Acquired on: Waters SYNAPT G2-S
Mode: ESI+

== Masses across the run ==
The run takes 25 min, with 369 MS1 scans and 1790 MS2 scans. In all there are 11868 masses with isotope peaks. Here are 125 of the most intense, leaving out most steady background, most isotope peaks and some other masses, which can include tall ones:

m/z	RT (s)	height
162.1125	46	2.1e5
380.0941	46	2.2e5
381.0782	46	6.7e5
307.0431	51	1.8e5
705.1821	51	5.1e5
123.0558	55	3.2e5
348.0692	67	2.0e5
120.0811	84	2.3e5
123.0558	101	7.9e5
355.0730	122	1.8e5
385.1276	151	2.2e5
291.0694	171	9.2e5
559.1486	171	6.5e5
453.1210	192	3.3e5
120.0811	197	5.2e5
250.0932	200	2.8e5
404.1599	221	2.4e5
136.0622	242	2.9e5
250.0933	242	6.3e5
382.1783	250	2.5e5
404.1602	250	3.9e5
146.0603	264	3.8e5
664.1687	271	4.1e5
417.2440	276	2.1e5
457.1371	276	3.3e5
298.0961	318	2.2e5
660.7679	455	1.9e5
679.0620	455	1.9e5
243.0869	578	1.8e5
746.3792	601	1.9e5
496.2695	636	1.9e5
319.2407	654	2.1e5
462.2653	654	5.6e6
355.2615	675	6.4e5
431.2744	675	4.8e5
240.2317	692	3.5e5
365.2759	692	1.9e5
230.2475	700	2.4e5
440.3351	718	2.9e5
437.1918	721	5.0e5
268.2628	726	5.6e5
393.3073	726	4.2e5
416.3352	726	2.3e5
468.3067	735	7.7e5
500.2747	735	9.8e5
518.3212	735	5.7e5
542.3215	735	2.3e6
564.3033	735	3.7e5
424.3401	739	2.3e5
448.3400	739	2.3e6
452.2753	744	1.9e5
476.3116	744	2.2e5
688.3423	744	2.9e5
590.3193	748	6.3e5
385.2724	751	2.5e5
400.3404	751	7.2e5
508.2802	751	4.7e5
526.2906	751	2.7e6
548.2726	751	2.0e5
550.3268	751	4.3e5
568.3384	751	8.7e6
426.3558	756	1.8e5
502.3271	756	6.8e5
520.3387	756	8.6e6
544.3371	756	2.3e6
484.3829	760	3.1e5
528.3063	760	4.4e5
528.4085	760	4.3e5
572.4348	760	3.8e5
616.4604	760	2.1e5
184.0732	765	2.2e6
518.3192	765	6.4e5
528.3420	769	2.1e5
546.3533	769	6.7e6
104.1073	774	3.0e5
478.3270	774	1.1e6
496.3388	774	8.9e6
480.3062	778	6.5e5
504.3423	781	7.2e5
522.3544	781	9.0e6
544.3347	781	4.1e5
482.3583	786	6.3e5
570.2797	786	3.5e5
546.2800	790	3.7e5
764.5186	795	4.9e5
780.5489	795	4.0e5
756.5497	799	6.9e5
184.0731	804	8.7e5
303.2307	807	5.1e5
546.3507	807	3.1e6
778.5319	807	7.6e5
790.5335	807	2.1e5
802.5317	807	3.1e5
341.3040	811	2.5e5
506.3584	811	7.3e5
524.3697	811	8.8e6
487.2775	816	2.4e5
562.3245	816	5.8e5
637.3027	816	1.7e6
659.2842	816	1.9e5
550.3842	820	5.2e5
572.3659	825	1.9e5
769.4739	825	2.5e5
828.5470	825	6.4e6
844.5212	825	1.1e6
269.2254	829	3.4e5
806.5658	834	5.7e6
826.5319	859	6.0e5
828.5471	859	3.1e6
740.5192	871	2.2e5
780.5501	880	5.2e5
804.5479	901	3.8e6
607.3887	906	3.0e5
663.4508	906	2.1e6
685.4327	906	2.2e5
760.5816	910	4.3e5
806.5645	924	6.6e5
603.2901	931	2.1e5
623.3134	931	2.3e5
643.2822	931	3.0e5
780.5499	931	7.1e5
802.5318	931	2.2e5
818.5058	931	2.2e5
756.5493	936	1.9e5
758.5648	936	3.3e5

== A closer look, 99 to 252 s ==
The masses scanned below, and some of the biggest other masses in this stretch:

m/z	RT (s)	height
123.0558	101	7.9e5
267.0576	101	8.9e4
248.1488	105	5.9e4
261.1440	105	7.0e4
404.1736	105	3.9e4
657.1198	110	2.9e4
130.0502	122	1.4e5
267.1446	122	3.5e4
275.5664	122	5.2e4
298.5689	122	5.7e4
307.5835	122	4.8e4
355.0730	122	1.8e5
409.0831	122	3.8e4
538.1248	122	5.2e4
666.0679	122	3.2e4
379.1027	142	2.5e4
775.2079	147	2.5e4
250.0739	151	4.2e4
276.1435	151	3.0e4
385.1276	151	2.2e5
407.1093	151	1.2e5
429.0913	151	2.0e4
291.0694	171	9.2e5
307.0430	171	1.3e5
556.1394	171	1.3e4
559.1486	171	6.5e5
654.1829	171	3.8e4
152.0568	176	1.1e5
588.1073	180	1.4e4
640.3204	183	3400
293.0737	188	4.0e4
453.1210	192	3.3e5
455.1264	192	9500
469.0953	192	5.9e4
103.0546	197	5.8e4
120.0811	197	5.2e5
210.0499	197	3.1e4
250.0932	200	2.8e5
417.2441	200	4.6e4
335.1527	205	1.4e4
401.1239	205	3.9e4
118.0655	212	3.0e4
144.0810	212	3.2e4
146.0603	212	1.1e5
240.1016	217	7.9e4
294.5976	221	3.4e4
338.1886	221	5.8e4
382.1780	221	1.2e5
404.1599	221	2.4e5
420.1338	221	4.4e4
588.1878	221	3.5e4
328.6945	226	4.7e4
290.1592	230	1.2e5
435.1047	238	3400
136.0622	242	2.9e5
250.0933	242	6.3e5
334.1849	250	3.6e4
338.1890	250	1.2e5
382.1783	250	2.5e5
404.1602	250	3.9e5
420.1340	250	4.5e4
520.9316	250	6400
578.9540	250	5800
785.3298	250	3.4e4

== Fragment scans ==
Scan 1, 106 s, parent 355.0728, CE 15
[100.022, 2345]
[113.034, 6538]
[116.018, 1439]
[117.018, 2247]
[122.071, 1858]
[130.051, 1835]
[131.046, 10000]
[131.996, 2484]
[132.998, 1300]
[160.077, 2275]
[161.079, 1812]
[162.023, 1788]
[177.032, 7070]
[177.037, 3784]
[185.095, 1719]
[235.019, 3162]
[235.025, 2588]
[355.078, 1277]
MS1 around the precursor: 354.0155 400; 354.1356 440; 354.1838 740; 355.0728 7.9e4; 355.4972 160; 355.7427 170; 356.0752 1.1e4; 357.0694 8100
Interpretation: [M+H]+ of C10H18N4O6S2; probably Cys-Gly disulfide, NC(CSSCC(N)C(=O)NCC(=O)O)C(=O)NCC(=O)O or a near isomer. Confidence 0.70.
Annotated peaks:
- 355.078 = C10H19N4O6S2+ precursor
- 162.023 = C5H8NO3S+ (C5H11N3O3S lost)
- 131.046 = C4H7N2O3+
- 130.051 = C5H8NO3+
- 122.071 = C6H8N3+
- 117.018 = C4H5O4+
- 113.034 = C4H5N2O2+
- 100.022 = C4H6NS+

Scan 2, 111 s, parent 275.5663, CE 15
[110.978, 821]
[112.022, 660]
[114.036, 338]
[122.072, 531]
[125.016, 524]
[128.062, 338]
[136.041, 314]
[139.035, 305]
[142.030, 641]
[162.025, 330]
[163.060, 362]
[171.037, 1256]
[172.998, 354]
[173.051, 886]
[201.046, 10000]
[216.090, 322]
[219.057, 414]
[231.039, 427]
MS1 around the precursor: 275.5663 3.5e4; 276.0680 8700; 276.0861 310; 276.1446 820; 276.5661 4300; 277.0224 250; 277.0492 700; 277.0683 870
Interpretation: Likely multiply charged ion. Another ion of the same compound would help confirm this. Confidence 0.90.

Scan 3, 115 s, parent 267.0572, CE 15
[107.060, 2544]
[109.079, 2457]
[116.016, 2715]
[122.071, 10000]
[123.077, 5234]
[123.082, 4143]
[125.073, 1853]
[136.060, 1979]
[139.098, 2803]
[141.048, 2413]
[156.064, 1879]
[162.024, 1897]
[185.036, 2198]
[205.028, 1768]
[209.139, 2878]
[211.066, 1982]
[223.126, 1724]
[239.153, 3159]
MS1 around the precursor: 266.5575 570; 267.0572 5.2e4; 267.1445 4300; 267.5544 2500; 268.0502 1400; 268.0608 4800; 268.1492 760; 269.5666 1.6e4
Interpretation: Fragments with one fitting formula: 107.060 C6H7N2+. No confident formula. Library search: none.

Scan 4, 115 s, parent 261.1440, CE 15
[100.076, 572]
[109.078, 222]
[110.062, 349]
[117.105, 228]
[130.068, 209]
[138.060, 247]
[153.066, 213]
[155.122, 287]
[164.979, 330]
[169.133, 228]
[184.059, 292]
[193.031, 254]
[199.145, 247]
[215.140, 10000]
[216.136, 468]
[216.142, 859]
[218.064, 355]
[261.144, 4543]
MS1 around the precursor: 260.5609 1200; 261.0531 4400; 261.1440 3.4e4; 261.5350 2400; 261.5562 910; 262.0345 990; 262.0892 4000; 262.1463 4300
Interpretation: Neutral losses: CH2O2 to 215.140. Tentative formulas, best first: C11H21N2O5+ 0.58. The first would be C11H20N2O5 as [M+H]+. If C11H21N2O5+: fragment formulas: 215.140 C10H19N2O3+, 100.076 C5H10NO+. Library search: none.

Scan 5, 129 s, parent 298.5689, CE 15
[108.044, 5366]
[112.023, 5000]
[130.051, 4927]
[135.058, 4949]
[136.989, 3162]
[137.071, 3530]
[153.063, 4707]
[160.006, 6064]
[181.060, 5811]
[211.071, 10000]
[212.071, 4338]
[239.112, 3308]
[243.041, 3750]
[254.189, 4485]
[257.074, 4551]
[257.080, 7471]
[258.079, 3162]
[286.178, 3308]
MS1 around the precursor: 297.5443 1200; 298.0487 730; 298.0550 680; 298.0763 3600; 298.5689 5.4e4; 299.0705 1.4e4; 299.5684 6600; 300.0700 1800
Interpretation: Likely multiply charged ion. Another ion of the same compound would help confirm this. Confidence 0.90.

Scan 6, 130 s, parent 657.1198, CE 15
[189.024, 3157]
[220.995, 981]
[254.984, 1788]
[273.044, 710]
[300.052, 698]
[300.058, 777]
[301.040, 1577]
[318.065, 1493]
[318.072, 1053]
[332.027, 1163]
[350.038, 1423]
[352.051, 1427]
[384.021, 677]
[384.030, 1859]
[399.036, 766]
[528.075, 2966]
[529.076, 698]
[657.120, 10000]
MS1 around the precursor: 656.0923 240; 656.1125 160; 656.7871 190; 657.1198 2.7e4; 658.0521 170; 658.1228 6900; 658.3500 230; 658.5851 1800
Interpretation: No confident formula. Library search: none.

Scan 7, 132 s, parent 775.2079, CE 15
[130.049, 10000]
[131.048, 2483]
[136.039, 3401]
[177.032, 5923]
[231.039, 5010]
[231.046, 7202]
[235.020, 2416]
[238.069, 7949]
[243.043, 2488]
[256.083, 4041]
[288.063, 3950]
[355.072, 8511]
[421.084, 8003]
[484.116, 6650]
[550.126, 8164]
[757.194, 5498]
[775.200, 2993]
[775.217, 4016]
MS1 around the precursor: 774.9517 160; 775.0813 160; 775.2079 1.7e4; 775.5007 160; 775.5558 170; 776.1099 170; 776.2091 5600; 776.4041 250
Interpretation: Best ion formula, uncertain: C26H43N6O17S2+. Confidence 0.59.
Structure candidates for C26H42N6O17S2 [M+H]+, most likely first:
- NC(CCC(=O)NC(CSSCC(NC(=O)CCC(NCC(=O)C(O)C(O)C(O)CO)C(=O)O)C(=O)NCC(=O)O)C(=O)NCC(=O)O)C(=O)O (in silico), p=17%
- other, p=83%
Annotated peaks:
- 775.217 = C26H43N6O17S2+ precursor
- 136.039 = C7H6NO2+
- 131.048 = C7H5N3+•
- 130.049 = C5H8NO3+

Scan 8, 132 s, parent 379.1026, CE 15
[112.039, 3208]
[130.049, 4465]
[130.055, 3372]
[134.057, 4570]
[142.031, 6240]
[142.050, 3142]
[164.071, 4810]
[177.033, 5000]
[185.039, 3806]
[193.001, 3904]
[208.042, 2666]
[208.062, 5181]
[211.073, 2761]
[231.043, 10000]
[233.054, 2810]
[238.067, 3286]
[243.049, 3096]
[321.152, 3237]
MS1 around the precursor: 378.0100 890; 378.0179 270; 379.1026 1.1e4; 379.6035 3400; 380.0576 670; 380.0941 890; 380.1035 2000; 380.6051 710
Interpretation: Likely multiply charged ion. Another ion of the same compound would help confirm this. Confidence 0.90.

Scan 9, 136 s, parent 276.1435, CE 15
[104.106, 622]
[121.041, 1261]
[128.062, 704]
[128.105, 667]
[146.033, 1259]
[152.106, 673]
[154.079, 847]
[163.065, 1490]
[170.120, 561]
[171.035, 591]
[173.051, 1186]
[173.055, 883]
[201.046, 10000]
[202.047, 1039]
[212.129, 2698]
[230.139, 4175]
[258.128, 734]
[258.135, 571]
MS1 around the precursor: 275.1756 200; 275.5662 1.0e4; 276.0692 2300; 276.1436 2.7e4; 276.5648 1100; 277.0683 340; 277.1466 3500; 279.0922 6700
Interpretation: Best ion formula, uncertain: C12H22NO6+. This spectrum alone may not be enough to confirm it. Much of the strong signal is not assigned to this ion.

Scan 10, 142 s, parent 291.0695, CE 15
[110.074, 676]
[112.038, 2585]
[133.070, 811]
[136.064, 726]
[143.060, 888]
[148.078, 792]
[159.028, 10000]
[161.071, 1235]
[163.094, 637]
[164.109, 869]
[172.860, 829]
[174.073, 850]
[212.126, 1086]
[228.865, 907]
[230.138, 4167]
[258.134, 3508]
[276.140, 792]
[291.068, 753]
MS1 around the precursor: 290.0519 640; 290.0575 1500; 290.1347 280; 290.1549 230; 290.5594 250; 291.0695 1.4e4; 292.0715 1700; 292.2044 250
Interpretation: Likely Inosine, O=c1nc[nH]c2c1ncn2C1OC(CO)C(O)C1O (C10H12N4O5, [M+Na]+). Confidence 0.71. Class: Purine nucleosides. A better scan would help confirm this.
Structure candidates for C10H12N4O5 [M+Na]+, most likely first:
- Inosine, O=c1nc[nH]c2c1ncn2C1OC(CO)C(O)C1O, p=71%
- other, p=29%
Annotated peaks:
- 291.068 = C10H12N4NaO5+ precursor
- 161.071 = C9H9N2O+ (CH3N2NaO4 lost)
- 159.028 = C5H4N4NaO+ (C5H8O4 lost)
- 143.060 = C9H7N2+ (CH5N2NaO5 lost)

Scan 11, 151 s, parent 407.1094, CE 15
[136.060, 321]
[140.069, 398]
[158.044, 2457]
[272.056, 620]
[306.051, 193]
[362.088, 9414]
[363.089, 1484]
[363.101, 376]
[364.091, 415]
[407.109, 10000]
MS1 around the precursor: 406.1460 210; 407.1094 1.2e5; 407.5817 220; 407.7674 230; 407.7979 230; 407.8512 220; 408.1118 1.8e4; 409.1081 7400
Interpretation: Likely S-adenosylhomocysteine, Nc1ncnc2c1ncn2C1OC(CSCCC(N)C(=O)O)C(O)C1O (C14H20N6O5S, [M+Na]+).

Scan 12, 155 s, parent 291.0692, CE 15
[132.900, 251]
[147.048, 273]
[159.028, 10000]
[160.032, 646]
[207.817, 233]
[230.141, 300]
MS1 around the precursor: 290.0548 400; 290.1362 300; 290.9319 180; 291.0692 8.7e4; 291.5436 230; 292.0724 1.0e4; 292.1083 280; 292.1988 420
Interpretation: Best ion formula, uncertain: C10H12N4NaO5+. A better scan would help confirm this. Confidence 0.83.
Structure candidates for C10H12N4O5 [M+Na]+, most likely first:
- Inosine, O=c1nc[nH]c2c1ncn2C1OC(CO)C(O)C1O, p=28%
- O=c1ncn(C2OC(CO)C(O)C2O)c2nc[nH]c12, p=3%
- other, p=69%
Annotated peaks:
- 159.028 = C5H4N4NaO+ (C5H8O4 lost)

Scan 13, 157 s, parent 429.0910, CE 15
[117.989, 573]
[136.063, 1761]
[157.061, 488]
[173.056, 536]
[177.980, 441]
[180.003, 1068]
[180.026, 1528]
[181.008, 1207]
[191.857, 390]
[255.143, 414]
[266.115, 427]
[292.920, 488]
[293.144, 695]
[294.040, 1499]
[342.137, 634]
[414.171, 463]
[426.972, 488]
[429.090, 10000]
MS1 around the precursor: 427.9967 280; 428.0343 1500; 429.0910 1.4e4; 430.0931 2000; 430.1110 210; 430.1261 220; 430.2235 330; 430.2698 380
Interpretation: Comes out with scan 11, and the two masses fit one molecule, C14H20N6O5S, as [M+Na]+ there and [M+2Na-H]+ here. Going by this scan only: Fragments with one fitting formula: 173.056 C6H9N2O4+. No confident formula. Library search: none.

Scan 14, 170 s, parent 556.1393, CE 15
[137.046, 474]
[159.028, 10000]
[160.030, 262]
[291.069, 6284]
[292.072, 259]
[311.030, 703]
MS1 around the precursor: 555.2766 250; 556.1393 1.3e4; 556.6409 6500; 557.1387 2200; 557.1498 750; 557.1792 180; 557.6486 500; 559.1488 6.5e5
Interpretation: No confident formula. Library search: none.

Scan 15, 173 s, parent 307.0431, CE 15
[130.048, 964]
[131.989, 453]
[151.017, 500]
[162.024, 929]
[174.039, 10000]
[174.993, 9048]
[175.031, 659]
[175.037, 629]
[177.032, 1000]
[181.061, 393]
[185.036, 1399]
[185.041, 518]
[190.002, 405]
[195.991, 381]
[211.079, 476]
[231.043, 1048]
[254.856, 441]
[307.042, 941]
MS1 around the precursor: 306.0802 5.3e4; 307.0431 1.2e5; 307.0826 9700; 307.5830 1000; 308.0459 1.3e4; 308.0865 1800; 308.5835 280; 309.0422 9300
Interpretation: This mass peaks at the same time as that of scan 10, and together they fit one molecule, C10H12N4O5, as [M+Na]+ there and [M+K]+ here. Tentatively Inosine, O=c1nc[nH]c2c1ncn2C1OC(CO)C(O)C1O (C10H12N4O5, [M+K]+). Another ion of the same compound would help confirm this. Confidence 0.67.
Annotated peaks:
- 307.042 = C10H12KN4O5+ precursor
- 190.002 = C6H5KN3O2+ (C4H7NO3 lost)
- 185.036 = C8H8KN3+•
- 177.032 = C8H10KO2+ (C2H2N4O3 lost)
- 174.039 = C4H6N4O4+•
- 151.017 = C6H8KO2+ (C4H4N4O3 lost)

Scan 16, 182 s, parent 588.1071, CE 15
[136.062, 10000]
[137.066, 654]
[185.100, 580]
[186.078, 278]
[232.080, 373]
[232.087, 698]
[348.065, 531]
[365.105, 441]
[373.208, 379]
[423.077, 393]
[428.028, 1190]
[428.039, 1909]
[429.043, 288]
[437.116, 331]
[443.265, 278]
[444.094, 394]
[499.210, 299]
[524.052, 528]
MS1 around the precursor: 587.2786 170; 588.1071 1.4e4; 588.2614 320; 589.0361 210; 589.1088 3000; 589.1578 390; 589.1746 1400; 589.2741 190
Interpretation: Best ion formula, uncertain: C17H28N5O14P2+. Confidence 0.81.
Structure candidates for C17H27N5O14P2 [M+H]+, most likely first:
- Nc1ncnc2c1ncn2C1OC(COP(=O)(O)CP(=O)(O)OC2OC(CO)C(O)C(O)C2O)C(O)C1O, p=39%
- Nc1ncnc2c1ncn2C1OC(COP(=O)(O)OP(=O)(O)OC2CC(CO)C(O)C(O)C2O)C(O)C1O, p=18%
- CCOC1OC(COP(=O)(O)OP(=O)(O)OCC2OC(n3cnc4c(N)ncnc43)C(O)C2O)C(O)C1O, p=15%
- other, p=28%
Annotated peaks:
- 136.062 = C5H6N5+

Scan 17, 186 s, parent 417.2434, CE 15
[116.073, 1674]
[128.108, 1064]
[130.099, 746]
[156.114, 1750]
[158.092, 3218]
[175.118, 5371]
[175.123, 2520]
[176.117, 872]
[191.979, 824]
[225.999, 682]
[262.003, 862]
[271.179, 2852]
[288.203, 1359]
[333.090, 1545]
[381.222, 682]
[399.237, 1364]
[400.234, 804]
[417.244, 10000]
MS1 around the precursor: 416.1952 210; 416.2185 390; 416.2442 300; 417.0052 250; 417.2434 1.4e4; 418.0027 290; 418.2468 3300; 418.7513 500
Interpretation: Composition C17H33N6O6+; not identified further. A better scan would help confirm this.

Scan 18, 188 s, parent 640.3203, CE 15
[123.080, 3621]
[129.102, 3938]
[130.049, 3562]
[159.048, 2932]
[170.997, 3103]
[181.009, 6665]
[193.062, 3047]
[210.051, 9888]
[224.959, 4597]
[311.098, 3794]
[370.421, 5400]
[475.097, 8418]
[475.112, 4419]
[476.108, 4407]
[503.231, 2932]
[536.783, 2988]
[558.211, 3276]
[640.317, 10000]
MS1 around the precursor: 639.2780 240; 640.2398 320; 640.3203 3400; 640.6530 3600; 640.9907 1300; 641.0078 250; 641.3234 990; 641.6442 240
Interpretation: Fragments with one fitting formula: 130.049 C5H8NO3+. No confident formula. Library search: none. The spectrum may be mixed.

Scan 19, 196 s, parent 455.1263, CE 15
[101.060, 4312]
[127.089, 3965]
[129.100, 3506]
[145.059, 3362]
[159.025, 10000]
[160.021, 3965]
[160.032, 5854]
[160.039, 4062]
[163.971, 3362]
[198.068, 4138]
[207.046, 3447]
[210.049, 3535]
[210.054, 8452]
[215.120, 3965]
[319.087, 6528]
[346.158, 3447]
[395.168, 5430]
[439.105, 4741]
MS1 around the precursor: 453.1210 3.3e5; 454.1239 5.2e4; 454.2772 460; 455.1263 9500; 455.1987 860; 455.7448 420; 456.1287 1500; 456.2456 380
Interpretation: Fragments with one fitting formula: 101.060 C5H9O2+. No confident formula. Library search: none.

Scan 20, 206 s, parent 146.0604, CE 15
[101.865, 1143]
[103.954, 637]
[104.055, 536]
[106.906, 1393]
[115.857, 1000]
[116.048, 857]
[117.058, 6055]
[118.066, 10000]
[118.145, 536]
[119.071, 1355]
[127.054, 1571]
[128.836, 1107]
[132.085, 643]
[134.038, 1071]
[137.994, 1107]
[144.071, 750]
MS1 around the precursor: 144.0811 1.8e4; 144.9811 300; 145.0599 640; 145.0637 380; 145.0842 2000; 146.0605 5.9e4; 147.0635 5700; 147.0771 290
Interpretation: Best ion formula, uncertain: C9H8NO+. Confidence 0.84.
Annotated peaks:
- 118.066 = C8H8N+ (CO lost)
- 117.058 = C8H7N+•

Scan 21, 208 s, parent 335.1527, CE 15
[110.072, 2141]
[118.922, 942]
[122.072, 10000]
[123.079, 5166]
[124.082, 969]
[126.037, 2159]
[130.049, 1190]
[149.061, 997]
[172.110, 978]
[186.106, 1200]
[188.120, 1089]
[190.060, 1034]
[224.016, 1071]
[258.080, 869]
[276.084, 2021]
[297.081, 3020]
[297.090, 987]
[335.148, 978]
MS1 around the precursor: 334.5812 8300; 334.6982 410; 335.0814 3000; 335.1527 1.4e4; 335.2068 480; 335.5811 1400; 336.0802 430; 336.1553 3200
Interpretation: Fragments with one fitting formula: 130.049 C5H8NO3+. No confident formula. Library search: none. The spectrum may be mixed.

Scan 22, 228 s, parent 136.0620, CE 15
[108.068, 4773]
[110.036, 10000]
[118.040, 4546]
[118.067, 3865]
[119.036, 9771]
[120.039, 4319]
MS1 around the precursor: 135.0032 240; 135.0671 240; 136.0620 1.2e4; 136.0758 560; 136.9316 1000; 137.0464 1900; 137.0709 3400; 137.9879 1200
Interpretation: Composition C5H6N5+; not identified further. A better scan would help confirm this. Much of the strong signal is not assigned to this ion.

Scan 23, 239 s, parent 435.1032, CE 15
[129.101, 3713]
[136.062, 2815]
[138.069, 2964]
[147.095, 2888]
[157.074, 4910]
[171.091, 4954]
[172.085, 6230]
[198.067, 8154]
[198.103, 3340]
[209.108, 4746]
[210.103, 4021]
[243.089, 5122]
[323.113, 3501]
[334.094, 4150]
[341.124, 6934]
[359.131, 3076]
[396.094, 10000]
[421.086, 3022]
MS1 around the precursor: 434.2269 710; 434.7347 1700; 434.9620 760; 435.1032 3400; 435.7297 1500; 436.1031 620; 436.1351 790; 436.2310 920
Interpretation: Ion C15H20N6NaO6S+, likely [M+Na]+ of C15H20N6O6S; structure open. Another ion of the same compound would help confirm this. Confidence 0.83. The spectrum may be mixed.
Annotated peaks:
- 396.094 = C13H19N5NaO6S+ (C2HN lost)
- 341.124 = C15H18N4NaO4+ (H2N2O2S lost)
- 334.094 = C12H17N5NaO3S+ (C3H3NO3 lost)
- 172.085 = C8H11N3Na+
- 171.091 = C11H11N2+
- 157.074 = C8H10N2Na+
- 147.095 = C6H15N2S+

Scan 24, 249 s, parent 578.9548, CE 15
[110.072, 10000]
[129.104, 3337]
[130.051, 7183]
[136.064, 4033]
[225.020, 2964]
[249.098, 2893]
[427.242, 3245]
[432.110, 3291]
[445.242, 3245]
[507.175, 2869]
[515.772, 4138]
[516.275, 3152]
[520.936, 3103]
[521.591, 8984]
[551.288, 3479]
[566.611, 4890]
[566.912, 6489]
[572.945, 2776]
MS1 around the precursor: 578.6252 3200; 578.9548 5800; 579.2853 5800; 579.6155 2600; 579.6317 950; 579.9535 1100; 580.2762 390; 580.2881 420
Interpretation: Fragments with one fitting formula: 130.051 C5H8NO3+. No confident formula. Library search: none. The spectrum may be mixed.

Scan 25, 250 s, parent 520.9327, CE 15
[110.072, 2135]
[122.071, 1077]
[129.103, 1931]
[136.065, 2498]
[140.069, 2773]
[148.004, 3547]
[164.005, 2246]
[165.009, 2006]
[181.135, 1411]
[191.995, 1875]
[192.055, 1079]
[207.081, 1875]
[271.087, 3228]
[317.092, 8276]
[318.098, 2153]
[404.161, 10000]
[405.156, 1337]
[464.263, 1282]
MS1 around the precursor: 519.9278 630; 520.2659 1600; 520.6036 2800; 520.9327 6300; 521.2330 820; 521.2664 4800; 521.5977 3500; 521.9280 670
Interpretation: Fragments with one fitting formula: 129.103 C6H13N2O+, 122.071 C6H8N3+. No confident formula. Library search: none. The spectrum may be mixed.

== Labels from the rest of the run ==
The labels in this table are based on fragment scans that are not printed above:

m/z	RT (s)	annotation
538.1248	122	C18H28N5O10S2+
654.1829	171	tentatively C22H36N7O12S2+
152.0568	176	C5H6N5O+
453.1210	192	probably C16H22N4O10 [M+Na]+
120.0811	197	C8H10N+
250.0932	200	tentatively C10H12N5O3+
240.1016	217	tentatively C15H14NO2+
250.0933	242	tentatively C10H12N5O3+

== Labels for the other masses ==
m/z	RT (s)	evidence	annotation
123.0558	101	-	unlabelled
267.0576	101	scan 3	unlabelled
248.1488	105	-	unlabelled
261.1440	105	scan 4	unlabelled
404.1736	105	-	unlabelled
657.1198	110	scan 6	unlabelled
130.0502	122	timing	probably an in-source fragment of the molecule that gives 355.0730 (likely Cys-Gly disulfide or an isomer)
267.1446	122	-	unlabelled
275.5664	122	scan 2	probably a multiply charged ion
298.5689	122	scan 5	probably a multiply charged ion
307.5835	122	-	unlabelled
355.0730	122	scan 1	likely Cys-Gly disulfide or an isomer, C10H18N4O6S2 [M+H]+
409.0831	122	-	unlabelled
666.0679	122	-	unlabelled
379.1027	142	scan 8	probably a multiply charged ion
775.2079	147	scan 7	tentatively C26H43N6O17S2+
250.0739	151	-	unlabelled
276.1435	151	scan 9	tentatively C12H22NO6+ (the spectrum may be mixed)
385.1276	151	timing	probably [M+H]+ of the molecule that gives 407.1093 (likely S-adenosylhomocysteine)
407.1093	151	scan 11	likely S-adenosylhomocysteine, C14H20N6O5S [M+Na]+
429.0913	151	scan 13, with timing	probably [M+2Na-H]+ of the molecule that gives 407.1093 (likely S-adenosylhomocysteine)
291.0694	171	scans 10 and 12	likely Inosine, C10H12N4O5 [M+Na]+
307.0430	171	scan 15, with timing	probably [M+K]+ of the molecule that gives 291.0694 (likely Inosine)
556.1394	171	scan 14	unlabelled
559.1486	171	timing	probably [2M+Na]+ of the molecule that gives 291.0694 (likely Inosine)
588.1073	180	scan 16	tentatively C17H28N5O14P2+
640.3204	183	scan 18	unlabelled
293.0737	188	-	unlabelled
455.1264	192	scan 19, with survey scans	probably an isotope peak of 453.1210
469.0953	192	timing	probably [M+K]+ of the molecule that gives 453.1210 (C16H22N4O10)
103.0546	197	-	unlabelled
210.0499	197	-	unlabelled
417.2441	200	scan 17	probably C17H33N6O6+
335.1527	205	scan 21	unlabelled
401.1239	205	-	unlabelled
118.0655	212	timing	probably an in-source fragment of the molecule that gives 146.0603 (tentatively C9H8NO+)
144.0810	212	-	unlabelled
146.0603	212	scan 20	tentatively C9H8NO+
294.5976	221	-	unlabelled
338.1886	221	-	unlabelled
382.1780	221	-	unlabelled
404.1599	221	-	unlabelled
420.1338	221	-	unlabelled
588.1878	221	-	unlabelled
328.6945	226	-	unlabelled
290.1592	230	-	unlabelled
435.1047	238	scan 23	probably C15H20N6O6S [M+Na]+ (the spectrum may be mixed)
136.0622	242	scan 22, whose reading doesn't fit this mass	unlabelled
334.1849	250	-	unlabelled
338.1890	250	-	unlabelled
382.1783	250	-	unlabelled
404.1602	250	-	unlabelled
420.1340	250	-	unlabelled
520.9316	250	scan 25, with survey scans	probably an isotope peak of 520.6031
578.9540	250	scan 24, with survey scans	probably an isotope peak of 578.6241
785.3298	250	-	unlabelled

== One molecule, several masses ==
- At 122 s, 2 masses probably come from one molecule, likely Cys-Gly disulfide or an isomer (C10H18N4O6S2): 355.0730 [M+H]+ and 130.0502 fragment.
- At 151 s, 3 masses probably come from one molecule, likely S-adenosylhomocysteine (C14H20N6O5S): 407.1093 [M+Na]+, 385.1276 [M+H]+ and 429.0913 [M+2Na-H]+.
- At 171 s, 3 masses probably come from one molecule, likely Inosine (C10H12N4O5): 291.0694 [M+Na]+, 307.0430 [M+K]+ and 559.1486 [2M+Na]+.
- At 192 s, 2 masses probably come from one molecule, C16H22N4O10: 453.1210 [M+Na]+ and 469.0953 [M+K]+.